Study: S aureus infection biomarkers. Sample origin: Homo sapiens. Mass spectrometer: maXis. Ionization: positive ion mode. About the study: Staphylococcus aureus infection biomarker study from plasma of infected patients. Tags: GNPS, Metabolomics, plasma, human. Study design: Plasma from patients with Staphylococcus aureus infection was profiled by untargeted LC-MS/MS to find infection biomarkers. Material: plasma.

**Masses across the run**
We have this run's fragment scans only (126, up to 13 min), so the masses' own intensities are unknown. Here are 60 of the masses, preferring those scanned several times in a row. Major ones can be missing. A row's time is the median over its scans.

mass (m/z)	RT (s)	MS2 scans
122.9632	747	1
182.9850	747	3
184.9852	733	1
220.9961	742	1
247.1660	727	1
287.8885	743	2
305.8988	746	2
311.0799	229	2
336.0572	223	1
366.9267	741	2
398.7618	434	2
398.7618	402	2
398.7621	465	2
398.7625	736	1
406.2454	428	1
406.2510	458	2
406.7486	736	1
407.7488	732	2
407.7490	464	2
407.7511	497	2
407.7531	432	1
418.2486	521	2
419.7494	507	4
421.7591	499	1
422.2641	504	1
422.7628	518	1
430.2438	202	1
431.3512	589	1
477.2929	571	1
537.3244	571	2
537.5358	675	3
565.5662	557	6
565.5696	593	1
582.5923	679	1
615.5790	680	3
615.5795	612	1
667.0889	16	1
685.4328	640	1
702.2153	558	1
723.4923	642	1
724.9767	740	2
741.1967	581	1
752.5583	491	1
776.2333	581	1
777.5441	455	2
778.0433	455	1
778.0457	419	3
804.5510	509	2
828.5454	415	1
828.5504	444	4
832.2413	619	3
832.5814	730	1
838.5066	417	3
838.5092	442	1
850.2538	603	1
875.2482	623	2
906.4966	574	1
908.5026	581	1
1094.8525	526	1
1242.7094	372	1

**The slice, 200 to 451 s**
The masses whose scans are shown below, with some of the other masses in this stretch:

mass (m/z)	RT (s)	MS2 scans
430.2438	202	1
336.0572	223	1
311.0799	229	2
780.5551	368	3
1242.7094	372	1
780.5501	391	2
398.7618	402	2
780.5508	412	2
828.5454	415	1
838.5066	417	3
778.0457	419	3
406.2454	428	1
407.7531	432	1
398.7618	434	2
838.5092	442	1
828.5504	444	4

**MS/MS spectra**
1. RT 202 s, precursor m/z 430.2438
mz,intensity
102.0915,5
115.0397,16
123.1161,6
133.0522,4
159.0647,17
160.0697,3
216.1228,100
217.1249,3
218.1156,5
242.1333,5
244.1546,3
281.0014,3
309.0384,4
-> [M+H]+ of C21H35NO8, probably COC(=O)CCC(=O)OCCN1C(C)(C)CC(OC(=O)CCC(=O)OC)CC1(C)C. Class: Carboxylic acids and derivatives.
Candidates for C21H35NO8 [M+H]+, with the chance of each: COC(=O)CCC(=O)OCCN1C(C)(C)CC(OC(=O)CCC(=O)OC)CC1(C)C 76%; none of these 24%
Assigned peaks: 218.1156 C13H16NO2+; 216.1228 C10H18NO4+; 159.0647 C7H11O4+ (piece *CCOC(=O)CCC(=O)OC); 123.1161 C9H15+; 115.0397 C5H7O3+ (piece *C(=O)CCC(=O)OC); 102.0915 C5H12NO+

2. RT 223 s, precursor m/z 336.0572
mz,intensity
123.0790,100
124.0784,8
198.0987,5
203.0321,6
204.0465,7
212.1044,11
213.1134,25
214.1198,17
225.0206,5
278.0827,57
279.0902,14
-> Unknown.

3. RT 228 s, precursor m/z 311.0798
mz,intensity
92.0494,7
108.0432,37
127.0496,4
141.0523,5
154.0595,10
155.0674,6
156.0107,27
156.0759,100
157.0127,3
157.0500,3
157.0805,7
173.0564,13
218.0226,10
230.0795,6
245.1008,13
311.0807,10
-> [M+H]+ of C12H14N4O4S, probably Sulfadimethoxine, COc1cc(NS(=O)(=O)c2ccc(N)cc2)nc(OC)n1. Class: Benzene and substituted derivatives.
Candidates for C12H14N4O4S [M+H]+, with the chance of each: Sulfadimethoxine, COc1cc(NS(=O)(=O)c2ccc(N)cc2)nc(OC)n1 79%; sulphamoprine, COc1cc(OC)nc(NS(=O)(=O)c2ccc(N)cc2)n1 9%; Sulfadoxine, COc1ncnc(NS(=O)(=O)c2ccc(N)cc2)c1OC 5%; none of these 7%
Assigned peaks: 311.0807 C12H15N4O4S+ precursor; 245.1008 C12H13N4O2+ loss of H2O2S; 218.0226 C6H8N3O4S+ (piece *S(=O)(=O)Nc1cc(OC)nc(OC)n1); 173.0564 C6H9N2O4+ loss of C6H6N2S; 156.0759 C6H10N3O2+ (piece *Nc1cc(OC)nc(OC)n1); 156.0107 C6H6NO2S+ (piece *S(=O)(=O)c1ccc(N)cc1); 154.0595 C6H8N3O2+ (piece *Nc1cc(OC)nc(OC)n1); 127.0496 C5H7N2O2+ loss of C7H8N2O2S; 108.0432 C6H6NO+; 92.0494 C6H6N+ (piece *c1ccc(N)cc1)

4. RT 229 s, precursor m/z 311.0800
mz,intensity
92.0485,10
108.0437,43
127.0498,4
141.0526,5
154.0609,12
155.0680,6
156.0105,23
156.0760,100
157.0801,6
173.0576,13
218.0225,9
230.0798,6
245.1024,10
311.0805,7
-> [M+H]+ of C12H14N4O4S, probably Sulfadimethoxine, COc1cc(NS(=O)(=O)c2ccc(N)cc2)nc(OC)n1. Class: Benzene and substituted derivatives.
Candidates for C12H14N4O4S [M+H]+, with the chance of each: Sulfadimethoxine, COc1cc(NS(=O)(=O)c2ccc(N)cc2)nc(OC)n1 79%; sulphamoprine, COc1cc(OC)nc(NS(=O)(=O)c2ccc(N)cc2)n1 9%; Sulfadoxine, COc1ncnc(NS(=O)(=O)c2ccc(N)cc2)c1OC 5%; none of these 7%
Assigned peaks: 311.0805 C12H15N4O4S+ precursor; 245.1024 C12H13N4O2+ loss of H2O2S; 218.0225 C6H8N3O4S+ (piece *S(=O)(=O)Nc1cc(OC)nc(OC)n1); 156.0760 C6H10N3O2+ (piece *Nc1cc(OC)nc(OC)n1); 156.0105 C6H6NO2S+ (piece *S(=O)(=O)c1ccc(N)cc1); 154.0609 C6H8N3O2+ (piece *Nc1cc(OC)nc(OC)n1); 108.0437 C6H6NO+; 92.0485 C6H6N+ (piece *c1ccc(N)cc1)

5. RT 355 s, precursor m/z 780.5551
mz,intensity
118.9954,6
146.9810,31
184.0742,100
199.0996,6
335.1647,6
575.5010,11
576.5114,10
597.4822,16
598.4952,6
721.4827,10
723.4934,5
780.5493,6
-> Tentative composition C42H80NNaO8P+. Class: Glycerophospholipids.
Assigned peaks: 780.5493 C42H80NNaO8P+ precursor; 723.4934 C39H73NaO8P+ loss of C3H7N; 146.9810 C2H5NaO4P+

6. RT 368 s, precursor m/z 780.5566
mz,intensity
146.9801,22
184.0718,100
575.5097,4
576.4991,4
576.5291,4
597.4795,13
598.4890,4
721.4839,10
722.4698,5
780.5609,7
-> Tentative composition C42H80NNaO8P+. Class: Glycerophospholipids.
Assigned peaks: 722.4698 C38H70NNaO8P+ loss of C4H10; 146.9801 C2H5NaO4P+

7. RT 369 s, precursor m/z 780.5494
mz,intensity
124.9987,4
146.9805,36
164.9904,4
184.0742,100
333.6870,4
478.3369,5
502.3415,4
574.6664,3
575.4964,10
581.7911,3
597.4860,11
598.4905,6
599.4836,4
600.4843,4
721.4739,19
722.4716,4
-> Tentative composition C42H80NNaO8P+. Class: Glycerophospholipids.
Assigned peaks: 722.4716 C38H70NNaO8P+ loss of C4H10; 721.4739 C39H71NaO8P+ loss of C3H9N; 502.3415 C28H50NNaO3P+; 164.9904 C2H7NaO5P+; 146.9805 C2H5NaO4P+

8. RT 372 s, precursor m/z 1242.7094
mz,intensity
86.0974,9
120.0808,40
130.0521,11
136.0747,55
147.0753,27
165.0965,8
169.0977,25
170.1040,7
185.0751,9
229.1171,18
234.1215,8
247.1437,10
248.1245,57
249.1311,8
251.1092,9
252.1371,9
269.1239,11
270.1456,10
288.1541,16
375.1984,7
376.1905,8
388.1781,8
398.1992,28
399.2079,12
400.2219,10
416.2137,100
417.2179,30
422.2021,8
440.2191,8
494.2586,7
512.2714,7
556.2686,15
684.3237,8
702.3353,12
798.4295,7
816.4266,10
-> Low-mass fragments fit 120.0808 C8H10N+, 86.0974 C5H12N+. Often a marker: 120.0808 (phenylalanine immonium); isomers are possible.

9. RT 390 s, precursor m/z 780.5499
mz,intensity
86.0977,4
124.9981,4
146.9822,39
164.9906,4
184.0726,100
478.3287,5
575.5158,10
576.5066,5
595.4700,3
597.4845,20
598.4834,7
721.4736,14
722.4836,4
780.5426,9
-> Tentative composition C42H80NNaO8P+. Class: Glycerophospholipids.
Assigned peaks: 780.5426 C42H80NNaO8P+ precursor; 721.4736 C39H71NaO8P+ loss of C3H9N; 164.9906 C2H7NaO5P+

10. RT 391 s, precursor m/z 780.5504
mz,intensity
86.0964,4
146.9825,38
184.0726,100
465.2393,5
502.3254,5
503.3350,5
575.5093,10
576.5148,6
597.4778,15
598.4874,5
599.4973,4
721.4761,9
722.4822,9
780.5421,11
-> Tentative composition C42H80NNaO8P+. Class: Glycerophospholipids.
Assigned peaks: 780.5421 C42H80NNaO8P+ precursor; 721.4761 C39H71NaO8P+ loss of C3H9N; 598.4874 C33H70NNaO4P+ loss of C9H10O4; 465.2393 C23H39NaO6P+; 86.0964 C5H12N+

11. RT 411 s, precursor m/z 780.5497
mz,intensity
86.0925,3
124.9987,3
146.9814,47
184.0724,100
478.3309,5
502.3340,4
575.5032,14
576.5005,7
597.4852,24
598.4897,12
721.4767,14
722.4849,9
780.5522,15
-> Tentative composition C42H80NNaO8P+. Class: Glycerophospholipids.
Assigned peaks: 780.5522 C42H80NNaO8P+ precursor; 721.4767 C39H71NaO8P+ loss of C3H9N; 146.9814 C2H5NaO4P+

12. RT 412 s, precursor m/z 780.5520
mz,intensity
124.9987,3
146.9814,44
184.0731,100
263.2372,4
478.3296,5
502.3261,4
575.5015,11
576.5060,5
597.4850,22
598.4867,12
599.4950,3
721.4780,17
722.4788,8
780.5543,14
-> Tentative composition C42H80NNaO8P+. Class: Glycerophospholipids.
Assigned peaks: 780.5543 C42H80NNaO8P+ precursor; 721.4780 C39H71NaO8P+ loss of C3H9N; 598.4867 C33H70NNaO4P+ loss of C9H10O4; 146.9814 C2H5NaO4P+

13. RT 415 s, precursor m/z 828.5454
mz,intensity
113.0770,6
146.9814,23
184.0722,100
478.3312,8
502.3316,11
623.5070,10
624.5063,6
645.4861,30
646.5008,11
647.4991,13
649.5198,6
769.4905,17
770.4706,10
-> Tentative composition C46H80NNaO8P+. Class: Glycerophospholipids. This scan alone may not settle the call.
Assigned peaks: 770.4706 C42H70NNaO8P+ loss of C4H10; 146.9814 C2H5NaO4P+

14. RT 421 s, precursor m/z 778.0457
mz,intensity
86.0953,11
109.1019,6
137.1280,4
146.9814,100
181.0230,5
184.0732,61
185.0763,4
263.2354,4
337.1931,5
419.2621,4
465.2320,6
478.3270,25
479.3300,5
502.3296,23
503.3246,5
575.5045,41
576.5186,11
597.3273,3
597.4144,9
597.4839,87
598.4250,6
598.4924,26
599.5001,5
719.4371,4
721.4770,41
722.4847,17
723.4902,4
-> Low-mass fragments fit 109.1019 C8H13+, 86.0953 C5H12N+.

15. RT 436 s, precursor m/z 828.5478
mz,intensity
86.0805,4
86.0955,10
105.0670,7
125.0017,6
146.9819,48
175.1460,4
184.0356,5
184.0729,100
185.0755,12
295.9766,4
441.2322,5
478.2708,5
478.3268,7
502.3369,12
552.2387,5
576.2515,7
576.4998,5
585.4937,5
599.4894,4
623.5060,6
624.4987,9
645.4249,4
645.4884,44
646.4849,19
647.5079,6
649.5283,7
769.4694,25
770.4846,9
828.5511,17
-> Tentative composition C46H80NNaO8P+. Class: Glycerophospholipids.
Assigned peaks: 828.5511 C46H80NNaO8P+ precursor; 769.4694 C43H71NaO8P+ loss of C3H9N; 576.4998 C36H66NO4+; 146.9819 C2H5NaO4P+; 86.0955 C5H12N+

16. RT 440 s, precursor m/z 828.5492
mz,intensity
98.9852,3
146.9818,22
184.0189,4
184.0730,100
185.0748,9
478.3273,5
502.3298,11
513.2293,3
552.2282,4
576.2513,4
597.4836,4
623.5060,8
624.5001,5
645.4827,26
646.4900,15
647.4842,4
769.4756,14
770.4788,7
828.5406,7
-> Tentative composition C46H80NNaO8P+. Class: Glycerophospholipids.
Assigned peaks: 828.5406 C46H80NNaO8P+ precursor; 769.4756 C43H71NaO8P+ loss of C3H9N; 146.9818 C2H5NaO4P+

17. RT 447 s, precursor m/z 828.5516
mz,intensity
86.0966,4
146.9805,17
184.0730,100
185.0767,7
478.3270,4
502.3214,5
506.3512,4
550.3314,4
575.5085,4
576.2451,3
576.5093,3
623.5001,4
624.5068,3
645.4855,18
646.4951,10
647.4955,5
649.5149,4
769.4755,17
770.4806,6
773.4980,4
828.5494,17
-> Tentative composition C46H80NNaO8P+. Class: Glycerophospholipids.
Assigned peaks: 828.5494 C46H80NNaO8P+ precursor; 769.4755 C43H71NaO8P+ loss of C3H9N; 502.3214 C24H50NNaO6P+; 146.9805 C2H5NaO4P+; 86.0966 C5H12N+

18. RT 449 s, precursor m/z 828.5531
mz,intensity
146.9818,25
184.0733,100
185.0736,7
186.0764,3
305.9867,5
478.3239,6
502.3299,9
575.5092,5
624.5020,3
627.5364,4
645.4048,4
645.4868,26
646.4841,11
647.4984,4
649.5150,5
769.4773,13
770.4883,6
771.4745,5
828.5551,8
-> Tentative composition C46H80NNaO8P+. Class: Glycerophospholipids.
Assigned peaks: 828.5551 C46H80NNaO8P+ precursor; 769.4773 C43H71NaO8P+ loss of C3H9N; 146.9818 C2H5NaO4P+

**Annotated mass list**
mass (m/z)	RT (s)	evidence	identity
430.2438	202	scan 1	likely COC(=O)CCC(=O)OCCN1C(C)(C)CC(OC(=O)CCC(=O)OC)CC1(C)C, C21H35NO8 [M+H]+, usually a lab contaminant
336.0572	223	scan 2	unknown
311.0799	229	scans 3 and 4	likely Sulfadimethoxine, C12H14N4O4S [M+H]+, often an added standard
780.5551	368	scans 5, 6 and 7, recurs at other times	tentatively C42H80NNaO8P+ (perhaps background, or a peak's tail)
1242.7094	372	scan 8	unknown
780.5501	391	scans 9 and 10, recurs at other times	tentatively C42H80NNaO8P+ (perhaps background, or a peak's tail)
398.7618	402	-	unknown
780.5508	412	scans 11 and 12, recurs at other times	tentatively C42H80NNaO8P+ (perhaps background, or a peak's tail)
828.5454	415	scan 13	tentatively C46H80NNaO8P+
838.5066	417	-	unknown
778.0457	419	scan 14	unknown
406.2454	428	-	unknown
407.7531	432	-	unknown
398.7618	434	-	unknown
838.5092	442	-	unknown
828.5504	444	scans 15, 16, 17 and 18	tentatively C46H80NNaO8P+